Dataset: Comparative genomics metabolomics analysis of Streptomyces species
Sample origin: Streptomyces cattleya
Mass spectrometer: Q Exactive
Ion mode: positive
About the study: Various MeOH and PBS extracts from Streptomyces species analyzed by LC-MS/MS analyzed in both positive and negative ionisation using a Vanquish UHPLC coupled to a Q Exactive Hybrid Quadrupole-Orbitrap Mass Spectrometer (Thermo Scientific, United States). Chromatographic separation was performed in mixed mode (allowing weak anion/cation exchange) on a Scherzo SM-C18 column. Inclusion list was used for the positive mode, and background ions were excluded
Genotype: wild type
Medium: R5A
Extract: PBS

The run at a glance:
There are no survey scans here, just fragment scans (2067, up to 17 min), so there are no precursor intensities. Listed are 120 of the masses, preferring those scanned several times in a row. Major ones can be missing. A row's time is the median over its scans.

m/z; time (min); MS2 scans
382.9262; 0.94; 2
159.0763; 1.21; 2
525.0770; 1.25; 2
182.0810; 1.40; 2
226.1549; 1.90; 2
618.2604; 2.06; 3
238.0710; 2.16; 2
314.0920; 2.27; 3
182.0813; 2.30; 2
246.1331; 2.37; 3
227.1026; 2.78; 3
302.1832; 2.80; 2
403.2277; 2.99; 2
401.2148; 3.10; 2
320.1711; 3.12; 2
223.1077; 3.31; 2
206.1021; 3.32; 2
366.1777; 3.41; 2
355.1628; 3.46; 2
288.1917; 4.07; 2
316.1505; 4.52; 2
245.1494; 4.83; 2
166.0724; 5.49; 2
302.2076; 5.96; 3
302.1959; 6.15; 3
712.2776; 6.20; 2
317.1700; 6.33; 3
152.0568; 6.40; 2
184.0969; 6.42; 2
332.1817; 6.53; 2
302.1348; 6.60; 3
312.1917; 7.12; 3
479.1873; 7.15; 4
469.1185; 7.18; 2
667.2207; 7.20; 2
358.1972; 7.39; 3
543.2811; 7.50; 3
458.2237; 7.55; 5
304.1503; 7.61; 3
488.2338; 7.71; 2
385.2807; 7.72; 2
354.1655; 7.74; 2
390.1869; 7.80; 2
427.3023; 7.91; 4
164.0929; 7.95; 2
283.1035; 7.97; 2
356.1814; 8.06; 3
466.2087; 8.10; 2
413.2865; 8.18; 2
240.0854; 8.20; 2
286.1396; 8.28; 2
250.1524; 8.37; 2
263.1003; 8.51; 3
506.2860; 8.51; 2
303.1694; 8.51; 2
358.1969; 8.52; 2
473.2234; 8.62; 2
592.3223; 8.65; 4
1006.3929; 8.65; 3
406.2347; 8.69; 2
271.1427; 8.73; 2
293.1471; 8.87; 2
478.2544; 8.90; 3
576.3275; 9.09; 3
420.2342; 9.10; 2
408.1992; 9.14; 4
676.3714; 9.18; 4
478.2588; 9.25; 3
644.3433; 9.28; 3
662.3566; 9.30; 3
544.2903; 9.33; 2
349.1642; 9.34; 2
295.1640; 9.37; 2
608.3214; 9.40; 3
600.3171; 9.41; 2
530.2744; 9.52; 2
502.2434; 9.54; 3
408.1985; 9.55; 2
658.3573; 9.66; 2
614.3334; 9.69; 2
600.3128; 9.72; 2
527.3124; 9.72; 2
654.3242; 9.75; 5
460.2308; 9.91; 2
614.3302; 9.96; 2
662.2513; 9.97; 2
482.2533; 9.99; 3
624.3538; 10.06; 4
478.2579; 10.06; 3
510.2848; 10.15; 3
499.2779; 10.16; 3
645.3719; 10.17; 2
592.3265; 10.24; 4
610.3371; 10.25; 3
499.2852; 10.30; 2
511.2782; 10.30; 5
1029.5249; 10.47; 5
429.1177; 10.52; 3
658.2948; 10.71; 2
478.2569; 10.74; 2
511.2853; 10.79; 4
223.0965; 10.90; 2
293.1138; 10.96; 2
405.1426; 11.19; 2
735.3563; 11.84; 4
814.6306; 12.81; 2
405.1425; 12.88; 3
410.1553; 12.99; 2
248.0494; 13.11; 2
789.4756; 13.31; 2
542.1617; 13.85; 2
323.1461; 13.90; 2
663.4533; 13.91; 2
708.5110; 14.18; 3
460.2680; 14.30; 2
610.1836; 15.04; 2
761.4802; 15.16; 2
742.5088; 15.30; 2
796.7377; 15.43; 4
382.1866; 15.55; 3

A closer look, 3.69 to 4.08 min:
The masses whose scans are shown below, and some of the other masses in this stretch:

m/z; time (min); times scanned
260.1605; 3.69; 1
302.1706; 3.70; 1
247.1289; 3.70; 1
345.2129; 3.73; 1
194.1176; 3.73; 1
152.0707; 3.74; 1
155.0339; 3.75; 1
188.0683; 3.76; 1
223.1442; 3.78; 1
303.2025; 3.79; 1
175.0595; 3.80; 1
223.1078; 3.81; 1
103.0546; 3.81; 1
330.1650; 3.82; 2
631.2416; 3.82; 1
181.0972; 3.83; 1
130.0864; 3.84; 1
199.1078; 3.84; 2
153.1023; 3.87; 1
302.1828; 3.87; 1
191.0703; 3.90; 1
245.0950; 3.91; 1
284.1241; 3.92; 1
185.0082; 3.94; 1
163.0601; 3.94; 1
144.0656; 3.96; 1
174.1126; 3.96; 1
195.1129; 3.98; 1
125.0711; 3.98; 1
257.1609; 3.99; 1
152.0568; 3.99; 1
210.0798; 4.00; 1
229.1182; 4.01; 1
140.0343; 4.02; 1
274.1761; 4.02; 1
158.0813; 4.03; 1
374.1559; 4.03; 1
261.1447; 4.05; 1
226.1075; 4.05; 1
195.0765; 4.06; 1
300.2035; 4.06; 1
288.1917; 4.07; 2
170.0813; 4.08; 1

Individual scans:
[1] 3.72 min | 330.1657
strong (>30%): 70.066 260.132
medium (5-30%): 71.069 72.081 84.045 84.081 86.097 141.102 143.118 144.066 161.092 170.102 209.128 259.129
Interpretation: Best ion formula, uncertain: C14H24N3O6+. (p = 0.60).
Assigned peaks: m/z 70.066 C4H8N+ | m/z 72.081 C4H10N+ | m/z 84.045 C4H6NO+ | m/z 84.081 C5H10N+ | m/z 86.097 C5H12N+ | m/z 141.102 C7H13N2O+ | m/z 143.118 C7H15N2O+ | m/z 144.066 C6H10NO3+ | m/z 161.092 C6H13N2O3+ | m/z 209.128 C11H17N2O2+ | m/z 259.129 C11H19N2O5+

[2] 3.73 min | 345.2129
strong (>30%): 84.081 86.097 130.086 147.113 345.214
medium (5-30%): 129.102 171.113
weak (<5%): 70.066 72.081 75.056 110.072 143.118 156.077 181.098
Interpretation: Likely formula C15H28N4O5 ([M+H]+, ion C15H29N4O5+). (p = 0.77).
Assigned peaks: m/z 72.081 C4H10N+ | m/z 84.081 C5H10N+ | m/z 86.097 C5H12N+ | m/z 110.072 C5H8N3+ | m/z 129.102 C6H13N2O+ | m/z 130.086 C6H12NO2+ | m/z 143.118 C7H15N2O+ | m/z 147.113 C6H15N2O2+ | m/z 171.113 C8H15N2O2+ | m/z 345.214 precursor

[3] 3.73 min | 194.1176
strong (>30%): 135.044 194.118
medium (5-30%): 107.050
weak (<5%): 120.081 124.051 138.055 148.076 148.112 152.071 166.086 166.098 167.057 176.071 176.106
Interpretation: Composition C11H16NO2+; not identified further. (p = 1.00).
Assigned peaks: m/z 107.050 C7H7O+ | m/z 135.044 C8H7O2+ | m/z 148.076 C9H10NO+ | m/z 194.118 precursor

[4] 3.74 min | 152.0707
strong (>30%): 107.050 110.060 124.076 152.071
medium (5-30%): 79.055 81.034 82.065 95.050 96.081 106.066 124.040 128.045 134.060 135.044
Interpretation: Composition C8H10NO2+; not identified further. (p = 1.00).
Assigned peaks: m/z 79.055 C6H7+ | m/z 81.034 C5H5O+ | m/z 82.065 C5H8N+ | m/z 95.050 C6H7O+ | m/z 96.081 C6H10N+ | m/z 106.066 C7H8N+ | m/z 107.050 C7H7O+ | m/z 110.060 C6H8NO+ | m/z 124.040 C6H6NO2+ | m/z 124.076 C7H10NO+ | m/z 134.060 C8H8NO+ | m/z 135.044 C8H7O2+ | m/z 152.071 precursor

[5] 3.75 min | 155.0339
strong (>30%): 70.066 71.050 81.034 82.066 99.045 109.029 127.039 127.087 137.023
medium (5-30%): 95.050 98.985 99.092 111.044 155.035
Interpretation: Precursor loses H2O to 137.023, CO to 127.039, CH2O2 to 109.029, C2H2O3 to 81.034. Small ions: 127.039 C6H7O3+, 111.044 C6H7O2+, 109.029 C6H5O2+, 99.045 C5H7O2+, 95.050 C6H7O+, 81.034 C5H5O+, 71.050 C4H7O+. No formula scored well. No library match.

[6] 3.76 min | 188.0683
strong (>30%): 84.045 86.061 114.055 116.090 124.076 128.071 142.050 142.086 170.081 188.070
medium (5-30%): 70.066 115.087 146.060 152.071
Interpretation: Small ions: 152.071 C8H10NO2+, 142.050 C6H8NO3+, 124.076 C7H10NO+, 114.055 C5H8NO2+, 86.061 C4H8NO+, 84.045 C4H6NO+. Commonly read as 84.045 (glutamate or glutamine fragment), though other structures fit. No formula scored well. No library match.

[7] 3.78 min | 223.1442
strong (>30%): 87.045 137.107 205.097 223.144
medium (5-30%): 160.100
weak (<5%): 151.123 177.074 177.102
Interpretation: Composition C12H19N2O2+; not identified further. A better scan would help confirm this.

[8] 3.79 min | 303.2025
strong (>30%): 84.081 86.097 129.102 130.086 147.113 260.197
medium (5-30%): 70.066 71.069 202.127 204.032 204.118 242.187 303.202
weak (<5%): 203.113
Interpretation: Likely formula C13H26N4O4 ([M+H]+, ion C13H27N4O4+). (p = 0.96).
Assigned peaks: m/z 70.066 C4H8N+ | m/z 84.081 C5H10N+ | m/z 86.097 C5H12N+ | m/z 129.102 C6H13N2O+ | m/z 130.086 C6H12NO2+ | m/z 147.113 C6H15N2O2+ | m/z 242.187 C12H24N3O2+ | m/z 260.197 C12H26N3O3+ | m/z 303.202 precursor
Candidates for C13H26N4O4 [M+H]+, with the chance of each: 17% CCC(C)C(NC(N)=O)C(=O)NC(CCCCN)C(=O)O (in silico) | 83% not listed

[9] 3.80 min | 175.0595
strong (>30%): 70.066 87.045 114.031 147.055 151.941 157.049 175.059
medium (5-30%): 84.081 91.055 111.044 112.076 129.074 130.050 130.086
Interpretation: Precursor loses H2O to 157.049, CH2O2 + H2O to 111.044. Small ions: 130.050 C5H8NO3+, 112.076 C6H10NO+, 111.044 C6H7O2+, 91.055 C7H7+, 87.045 C4H7O2+. No formula scored well. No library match.

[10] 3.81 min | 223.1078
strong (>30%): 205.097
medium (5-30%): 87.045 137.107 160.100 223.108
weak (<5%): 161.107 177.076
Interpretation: Composition C11H15N2O3+; not identified further. (p = 0.97).
Assigned peaks: m/z 87.045 C4H7O2+ | m/z 137.107 C8H13N2+ | m/z 160.100 C10H12N2+• | m/z 205.097 C11H13N2O2+ | m/z 223.108 precursor

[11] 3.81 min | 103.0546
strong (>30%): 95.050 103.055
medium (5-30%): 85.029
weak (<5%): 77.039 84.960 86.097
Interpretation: Best ion formula, uncertain: C8H7+. May be an in-source fragment.

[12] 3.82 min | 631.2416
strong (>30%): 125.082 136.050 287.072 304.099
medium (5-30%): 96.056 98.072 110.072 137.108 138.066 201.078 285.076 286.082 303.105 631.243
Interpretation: Small ions: 138.066 C6H8N3O+, 137.108 C8H13N2+, 125.082 C5H9N4+, 110.072 C5H8N3+, 98.072 C4H8N3+. Commonly read as 110.072 (histidine immonium), though other structures fit. No formula scored well. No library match.

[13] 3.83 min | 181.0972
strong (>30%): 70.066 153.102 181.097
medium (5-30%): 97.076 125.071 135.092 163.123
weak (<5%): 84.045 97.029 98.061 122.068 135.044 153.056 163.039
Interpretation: Composition C9H13N2O2+; not identified further. (p = 1.00).
Assigned peaks: m/z 70.066 C4H8N+ | m/z 84.045 C4H6NO+ | m/z 97.029 C5H5O2+ | m/z 97.076 C5H9N2+ | m/z 125.071 C6H9N2O+ | m/z 135.044 C8H7O2+ | m/z 135.092 C8H11N2+ | m/z 153.102 C8H13N2O+ | m/z 181.097 precursor

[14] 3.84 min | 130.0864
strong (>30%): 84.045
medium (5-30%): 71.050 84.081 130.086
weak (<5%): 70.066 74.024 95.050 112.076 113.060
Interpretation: Composition C6H12NO2+; not identified further. (p = 1.00).
Assigned peaks: m/z 71.050 C4H7O+ | m/z 84.045 C4H6NO+ | m/z 84.081 C5H10N+ | m/z 130.086 precursor

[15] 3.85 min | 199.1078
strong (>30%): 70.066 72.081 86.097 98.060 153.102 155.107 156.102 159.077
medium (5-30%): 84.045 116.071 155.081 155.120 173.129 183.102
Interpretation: Likely formula C9H14N2O3 ([M+H]+, ion C9H15N2O3+). (p = 0.84).
Assigned peaks: m/z 70.066 C4H8N+ | m/z 72.081 C4H10N+ | m/z 84.045 C4H6NO+ | m/z 86.097 C5H12N+ | m/z 98.060 C5H8NO+ | m/z 116.071 C5H10NO2+ | m/z 153.102 C8H13N2O+ | m/z 155.081 C7H11N2O2+ | m/z 156.102 C8H14NO2+ | m/z 159.077 C6H11N2O3+

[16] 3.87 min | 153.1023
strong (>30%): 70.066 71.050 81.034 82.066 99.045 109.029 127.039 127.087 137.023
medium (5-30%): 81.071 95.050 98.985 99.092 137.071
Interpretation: Composition C8H13N2O+; not identified further. (p = 0.95).
Assigned peaks: m/z 70.066 C4H8N+ | m/z 71.050 C4H7O+ | m/z 81.034 C5H5O+ | m/z 81.071 C6H9+ | m/z 82.066 C5H8N+ | m/z 95.050 C6H7O+ | m/z 99.092 C5H11N2+ | m/z 127.087 C6H11N2O+ | m/z 137.071 C7H9N2O+

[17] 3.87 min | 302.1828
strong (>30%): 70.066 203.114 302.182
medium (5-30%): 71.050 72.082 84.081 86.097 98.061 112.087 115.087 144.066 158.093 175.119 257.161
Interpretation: Likely formula C12H23N5O4 ([M+H]+, ion C12H24N5O4+). (p = 0.98). Likely class: Carboxylic acids and derivatives.
Assigned peaks: m/z 70.066 C4H8N+ | m/z 71.050 C4H7O+ | m/z 72.082 C4H10N+ | m/z 84.081 C5H10N+ | m/z 86.097 C5H12N+ | m/z 98.061 C5H8NO+ | m/z 112.087 C5H10N3+ | m/z 115.087 C5H11N2O+ | m/z 144.066 C6H10NO3+ | m/z 158.093 C6H12N3O2+ | m/z 175.119 C6H15N4O2+ | m/z 203.114 C7H15N4O3+ | m/z 257.161 C11H21N4O3+ | m/z 302.182 precursor

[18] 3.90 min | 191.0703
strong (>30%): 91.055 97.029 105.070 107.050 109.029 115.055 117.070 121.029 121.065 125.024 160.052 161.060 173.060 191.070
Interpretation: Composition C11H11O3+; not identified further. (p = 1.00).
Assigned peaks: m/z 91.055 C7H7+ | m/z 97.029 C5H5O2+ | m/z 105.070 C8H9+ | m/z 107.050 C7H7O+ | m/z 109.029 C6H5O2+ | m/z 115.055 C9H7+ | m/z 117.070 C9H9+ | m/z 121.029 C7H5O2+ | m/z 121.065 C8H9O+ | m/z 125.024 C6H5O3+ | m/z 160.052 C10H8O2+• | m/z 161.060 C10H9O2+ | m/z 173.060 C11H9O2+ | m/z 191.070 precursor

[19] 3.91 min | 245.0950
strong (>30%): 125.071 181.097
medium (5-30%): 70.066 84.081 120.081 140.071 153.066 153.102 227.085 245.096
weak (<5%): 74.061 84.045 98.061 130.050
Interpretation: Likely formula C10H16N2O3S ([M+H]+, ion C10H17N2O3S+). (p = 0.93).
Assigned peaks: m/z 70.066 C4H8N+ | m/z 84.045 C4H6NO+ | m/z 84.081 C5H10N+ | m/z 98.061 C5H8NO+ | m/z 120.081 C8H10N+ | m/z 125.071 C6H9N2O+ | m/z 130.050 C5H8NO3+ | m/z 140.071 C7H10NO2+ | m/z 153.066 C7H9N2O2+ | m/z 153.102 C8H13N2O+ | m/z 181.097 C9H13N2O2+ | m/z 227.085 C10H15N2O2S+ | m/z 245.096 precursor
Candidates for C10H16N2O3S [M+H]+, with the chance of each: 49% Cyclo(L-Pro-OMet), C[S+]([O-])CCC1NC(=O)C2CCCN2C1=O | 51% not listed

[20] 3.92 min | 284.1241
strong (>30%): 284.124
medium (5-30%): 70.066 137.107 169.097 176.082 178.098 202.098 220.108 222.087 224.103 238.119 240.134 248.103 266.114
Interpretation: Likely formula C12H17N3O5 ([M+H]+, ion C12H18N3O5+). (p = 0.73).
Assigned peaks: m/z 70.066 C4H8N+ | m/z 137.107 C8H13N2+ | m/z 169.097 C8H13N2O2+ | m/z 176.082 C9H10N3O+ | m/z 178.098 C9H12N3O+ | m/z 202.098 C11H12N3O+ | m/z 220.108 C11H14N3O2+ | m/z 222.087 C10H12N3O3+ | m/z 224.103 C10H14N3O3+ | m/z 238.119 C11H16N3O3+ | m/z 240.134 C11H18N3O3+ | m/z 248.103 C12H14N3O3+ | m/z 266.114 C12H16N3O4+ | m/z 284.124 precursor

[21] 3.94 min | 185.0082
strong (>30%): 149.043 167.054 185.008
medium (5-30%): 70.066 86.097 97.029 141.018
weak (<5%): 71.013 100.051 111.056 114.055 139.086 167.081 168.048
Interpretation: Reads as siloxane background ion. (p = 0.95)

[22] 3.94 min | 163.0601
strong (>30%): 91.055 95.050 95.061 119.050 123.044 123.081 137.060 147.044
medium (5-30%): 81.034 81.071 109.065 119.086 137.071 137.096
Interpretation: Best ion formula, uncertain: C6H11O5+. Much of the strong signal is not assigned to this ion.

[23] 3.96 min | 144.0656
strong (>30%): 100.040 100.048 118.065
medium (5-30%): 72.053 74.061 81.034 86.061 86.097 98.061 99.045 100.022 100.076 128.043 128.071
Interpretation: Composition C6H10NO3+; not identified further. Much of the strong signal is not assigned to this ion.

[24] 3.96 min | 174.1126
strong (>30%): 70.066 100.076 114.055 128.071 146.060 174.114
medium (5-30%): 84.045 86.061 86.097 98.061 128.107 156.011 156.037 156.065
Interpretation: Likely formula C8H15NO3 ([M+H]+, ion C8H16NO3+). (p = 0.94).
Assigned peaks: m/z 70.066 C4H8N+ | m/z 84.045 C4H6NO+ | m/z 86.061 C4H8NO+ | m/z 86.097 C5H12N+ | m/z 98.061 C5H8NO+ | m/z 100.076 C5H10NO+ | m/z 114.055 C5H8NO2+ | m/z 128.071 C6H10NO2+ | m/z 128.107 C7H14NO+ | m/z 174.114 precursor

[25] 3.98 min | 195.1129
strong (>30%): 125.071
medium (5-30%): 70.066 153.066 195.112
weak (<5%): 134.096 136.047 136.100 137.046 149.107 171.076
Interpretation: Likely formula C10H14N2O2 ([M+H]+, ion C10H15N2O2+). (p = 0.74).
Assigned peaks: m/z 70.066 C4H8N+ | m/z 125.071 C6H9N2O+ | m/z 153.066 C7H9N2O2+ | m/z 195.112 precursor
Candidates for C10H14N2O2 [M+H]+, with the chance of each: 28% O=C1C2CCCN2C(=O)C2CCCN12 | 15% C=CCC1NC(=O)C2CCCN2C1=O | 6% 3,6-bis(prop-2-enyl)piperazine-2,5-dione, C=CCC1NC(=O)C(CC=C)NC1=O | 51% not listed

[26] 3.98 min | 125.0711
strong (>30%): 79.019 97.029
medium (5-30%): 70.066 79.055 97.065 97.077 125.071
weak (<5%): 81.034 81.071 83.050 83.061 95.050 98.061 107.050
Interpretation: Composition C6H9N2O+; not identified further. May be an in-source fragment. (p = 0.98).
Assigned peaks: m/z 70.066 C4H8N+ | m/z 79.019 C5H3O+ | m/z 97.077 C5H9N2+ | m/z 125.071 precursor

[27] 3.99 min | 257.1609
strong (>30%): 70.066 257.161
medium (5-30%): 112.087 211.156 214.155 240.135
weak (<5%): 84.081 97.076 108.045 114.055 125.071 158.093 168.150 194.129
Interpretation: Composition C11H21N4O3+; not identified further. (p = 0.99). Likely class: Carboxylic acids and derivatives.
Assigned peaks: m/z 70.066 C4H8N+ | m/z 84.081 C5H10N+ | m/z 97.076 C5H9N2+ | m/z 108.045 C6H6NO+ | m/z 112.087 C5H10N3+ | m/z 114.055 C5H8NO2+ | m/z 125.071 C6H9N2O+ | m/z 158.093 C6H12N3O2+ | m/z 168.150 C9H18N3+ | m/z 194.129 C10H16N3O+ | m/z 211.156 C10H19N4O+ | m/z 214.155 C10H20N3O2+ | m/z 240.135 C11H18N3O3+ | m/z 257.161 precursor

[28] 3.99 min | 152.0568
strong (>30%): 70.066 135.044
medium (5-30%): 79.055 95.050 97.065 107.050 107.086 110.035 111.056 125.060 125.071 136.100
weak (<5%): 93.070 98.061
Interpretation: Best ion formula, uncertain: C5H6N5O+. A better scan would help confirm this. Much of the strong signal is not assigned to this ion.

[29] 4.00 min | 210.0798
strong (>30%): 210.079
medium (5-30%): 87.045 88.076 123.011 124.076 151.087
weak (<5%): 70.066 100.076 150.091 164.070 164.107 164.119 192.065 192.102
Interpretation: Best ion formula, uncertain: C7H16NO4S+. (p = 0.90). Likely class: Oxazinanes.
Assigned peaks: m/z 70.066 C4H8N+ | m/z 87.045 C4H7O2+ | m/z 88.076 C4H10NO+ | m/z 100.076 C5H10NO+ | m/z 123.011 C3H7O3S+ | m/z 124.076 C7H10NO+ | m/z 210.079 precursor

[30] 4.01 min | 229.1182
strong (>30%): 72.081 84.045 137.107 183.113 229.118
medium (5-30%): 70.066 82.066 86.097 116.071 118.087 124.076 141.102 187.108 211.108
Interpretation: Composition C10H17N2O4+; not identified further. (p = 1.00).
Assigned peaks: m/z 70.066 C4H8N+ | m/z 72.081 C4H10N+ | m/z 82.066 C5H8N+ | m/z 84.045 C4H6NO+ | m/z 86.097 C5H12N+ | m/z 116.071 C5H10NO2+ | m/z 118.087 C5H12NO2+ | m/z 124.076 C7H10NO+ | m/z 137.107 C8H13N2+ | m/z 141.102 C7H13N2O+ | m/z 183.113 C9H15N2O2+ | m/z 187.108 C8H15N2O3+ | m/z 211.108 C10H15N2O3+ | m/z 229.118 precursor

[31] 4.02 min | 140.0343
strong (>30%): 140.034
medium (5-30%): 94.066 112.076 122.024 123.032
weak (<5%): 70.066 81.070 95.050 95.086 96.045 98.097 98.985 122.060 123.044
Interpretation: Likely formula C6H5NO3 ([M+H]+, ion C6H6NO3+).

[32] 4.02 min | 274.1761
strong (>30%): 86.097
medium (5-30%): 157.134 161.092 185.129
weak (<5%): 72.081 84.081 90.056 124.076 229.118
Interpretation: Likely formula C12H23N3O4 ([M+H]+, ion C12H24N3O4+). (p = 0.99).
Assigned peaks: m/z 86.097 C5H12N+ | m/z 157.134 C8H17N2O+ | m/z 161.092 C6H13N2O3+ | m/z 185.129 C9H17N2O2+
Candidates for C12H23N3O4 [M+H]+, with the chance of each: 13% Ile-Ala-Ala, CCC(C)C(N)C(=O)NC(C)C(=O)NC(C)C(=O)O | 7% Leu-Ala-Ala, CC(C)CC(N)C(=O)NC(C)C(=O)NC(C)C(=O)O | 5% Ala-Ile-Ala, CCC(C)C(NC(=O)C(C)N)C(=O)NC(C)C(=O)O | 3% Ala-Leu-Ala, CC(C)CC(NC(=O)C(C)N)C(=O)NC(C)C(=O)O | 72% not listed

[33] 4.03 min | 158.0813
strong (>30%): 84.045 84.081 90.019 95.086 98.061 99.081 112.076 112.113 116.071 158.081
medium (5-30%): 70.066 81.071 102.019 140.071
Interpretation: Likely formula C7H11NO3 ([M+H]+, ion C7H12NO3+). (p = 0.71).
Assigned peaks: m/z 70.066 C4H8N+ | m/z 81.071 C6H9+ | m/z 84.045 C4H6NO+ | m/z 84.081 C5H10N+ | m/z 90.019 C2H4NO3+ | m/z 98.061 C5H8NO+ | m/z 99.081 C6H11O+ | m/z 102.019 C3H4NO3+ | m/z 112.076 C6H10NO+ | m/z 116.071 C5H10NO2+ | m/z 140.071 C7H10NO2+ | m/z 158.081 precursor

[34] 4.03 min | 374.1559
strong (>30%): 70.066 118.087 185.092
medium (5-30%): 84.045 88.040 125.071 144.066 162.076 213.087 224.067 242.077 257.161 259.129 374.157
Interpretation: Likely formula C15H23N3O8 ([M+H]+, ion C15H24N3O8+). (p = 0.79).
Assigned peaks: m/z 70.066 C4H8N+ | m/z 84.045 C4H6NO+ | m/z 88.040 C3H6NO2+ | m/z 118.087 C5H12NO2+ | m/z 125.071 C6H9N2O+ | m/z 144.066 C6H10NO3+ | m/z 162.076 C6H12NO4+ | m/z 185.092 C8H13N2O3+ | m/z 213.087 C9H13N2O4+ | m/z 224.067 C9H10N3O4+ | m/z 242.077 C9H12N3O5+ | m/z 259.129 C11H19N2O5+ | m/z 374.157 precursor

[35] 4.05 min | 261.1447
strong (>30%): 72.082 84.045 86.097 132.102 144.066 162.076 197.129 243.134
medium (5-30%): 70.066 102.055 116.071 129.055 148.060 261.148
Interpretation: Likely formula C11H20N2O5 ([M+H]+, ion C11H21N2O5+). (p = 0.96).
Assigned peaks: m/z 70.066 C4H8N+ | m/z 72.082 C4H10N+ | m/z 84.045 C4H6NO+ | m/z 86.097 C5H12N+ | m/z 102.055 C4H8NO2+ | m/z 116.071 C5H10NO2+ | m/z 129.055 C6H9O3+ | m/z 132.102 C6H14NO2+ | m/z 144.066 C6H10NO3+ | m/z 148.060 C5H10NO4+ | m/z 162.076 C6H12NO4+ | m/z 197.129 C10H17N2O2+ | m/z 243.134 C11H19N2O4+ | m/z 261.148 precursor

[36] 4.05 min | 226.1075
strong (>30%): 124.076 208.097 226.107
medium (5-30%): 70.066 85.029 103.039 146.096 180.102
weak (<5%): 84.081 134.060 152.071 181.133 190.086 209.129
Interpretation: Likely formula C11H15NO4 ([M+H]+, ion C11H16NO4+). (p = 0.84).
Assigned peaks: m/z 70.066 C4H8N+ | m/z 84.081 C5H10N+ | m/z 85.029 C4H5O2+ | m/z 103.039 C4H7O3+ | m/z 124.076 C7H10NO+ | m/z 134.060 C8H8NO+ | m/z 146.096 C10H12N+ | m/z 152.071 C8H10NO2+ | m/z 180.102 C10H14NO2+ | m/z 190.086 C11H12NO2+ | m/z 208.097 C11H14NO3+ | m/z 226.107 precursor

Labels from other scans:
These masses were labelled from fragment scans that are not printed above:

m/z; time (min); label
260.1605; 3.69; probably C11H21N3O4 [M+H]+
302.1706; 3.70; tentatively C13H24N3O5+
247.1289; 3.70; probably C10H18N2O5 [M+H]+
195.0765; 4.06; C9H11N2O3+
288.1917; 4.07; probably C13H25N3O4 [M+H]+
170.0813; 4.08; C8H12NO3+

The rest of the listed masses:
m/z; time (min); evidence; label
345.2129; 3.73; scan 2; probably C15H28N4O5 [M+H]+
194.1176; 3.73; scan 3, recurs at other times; C11H16NO2+ (perhaps background, or a peak's tail)
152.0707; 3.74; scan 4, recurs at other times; C8H10NO2+ (perhaps background, or a peak's tail)
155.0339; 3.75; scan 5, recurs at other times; unlabelled (perhaps background, or a peak's tail)
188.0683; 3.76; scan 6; unlabelled
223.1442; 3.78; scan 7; probably C12H19N2O2+
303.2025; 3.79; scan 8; probably C13H26N4O4 [M+H]+
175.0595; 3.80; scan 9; unlabelled
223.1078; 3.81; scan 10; C11H15N2O3+
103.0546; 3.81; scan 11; tentatively C8H7+
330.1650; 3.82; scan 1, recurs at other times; tentatively C14H24N3O6+ (perhaps background, or a peak's tail)
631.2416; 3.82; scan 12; unlabelled
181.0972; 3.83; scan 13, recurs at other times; C9H13N2O2+ (perhaps background, or a peak's tail)
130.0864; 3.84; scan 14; C6H12NO2+
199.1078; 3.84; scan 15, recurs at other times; probably C9H14N2O3 [M+H]+ (perhaps background, or a peak's tail)
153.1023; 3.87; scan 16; C8H13N2O+
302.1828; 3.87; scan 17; probably C12H23N5O4 [M+H]+
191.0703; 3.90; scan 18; C11H11O3+
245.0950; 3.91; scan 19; probably C10H16N2O3S [M+H]+
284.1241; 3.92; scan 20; probably C12H17N3O5 [M+H]+
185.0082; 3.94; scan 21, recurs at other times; probably a siloxane background ion (perhaps background, or a peak's tail)
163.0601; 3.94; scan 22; tentatively C6H11O5+ (the spectrum may be mixed)
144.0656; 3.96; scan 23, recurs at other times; probably C6H10NO3+ (the spectrum may be mixed) (perhaps background, or a peak's tail)
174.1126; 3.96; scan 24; probably C8H15NO3 [M+H]+
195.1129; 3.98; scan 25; probably C10H14N2O2 [M+H]+
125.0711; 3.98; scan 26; C6H9N2O+
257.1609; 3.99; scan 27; C11H21N4O3+
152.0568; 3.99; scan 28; tentatively C5H6N5O+ (the spectrum may be mixed)
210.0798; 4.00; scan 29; tentatively C7H16NO4S+
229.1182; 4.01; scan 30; C10H17N2O4+
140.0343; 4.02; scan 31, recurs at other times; probably C6H5NO3 [M+H]+ (perhaps background, or a peak's tail)
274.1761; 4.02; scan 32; probably C12H23N3O4 [M+H]+
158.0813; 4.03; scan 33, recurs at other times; probably C7H11NO3 [M+H]+ (perhaps background, or a peak's tail)
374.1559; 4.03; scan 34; probably C15H23N3O8 [M+H]+
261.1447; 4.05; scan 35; probably C11H20N2O5 [M+H]+
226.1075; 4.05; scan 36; probably C11H15NO4 [M+H]+
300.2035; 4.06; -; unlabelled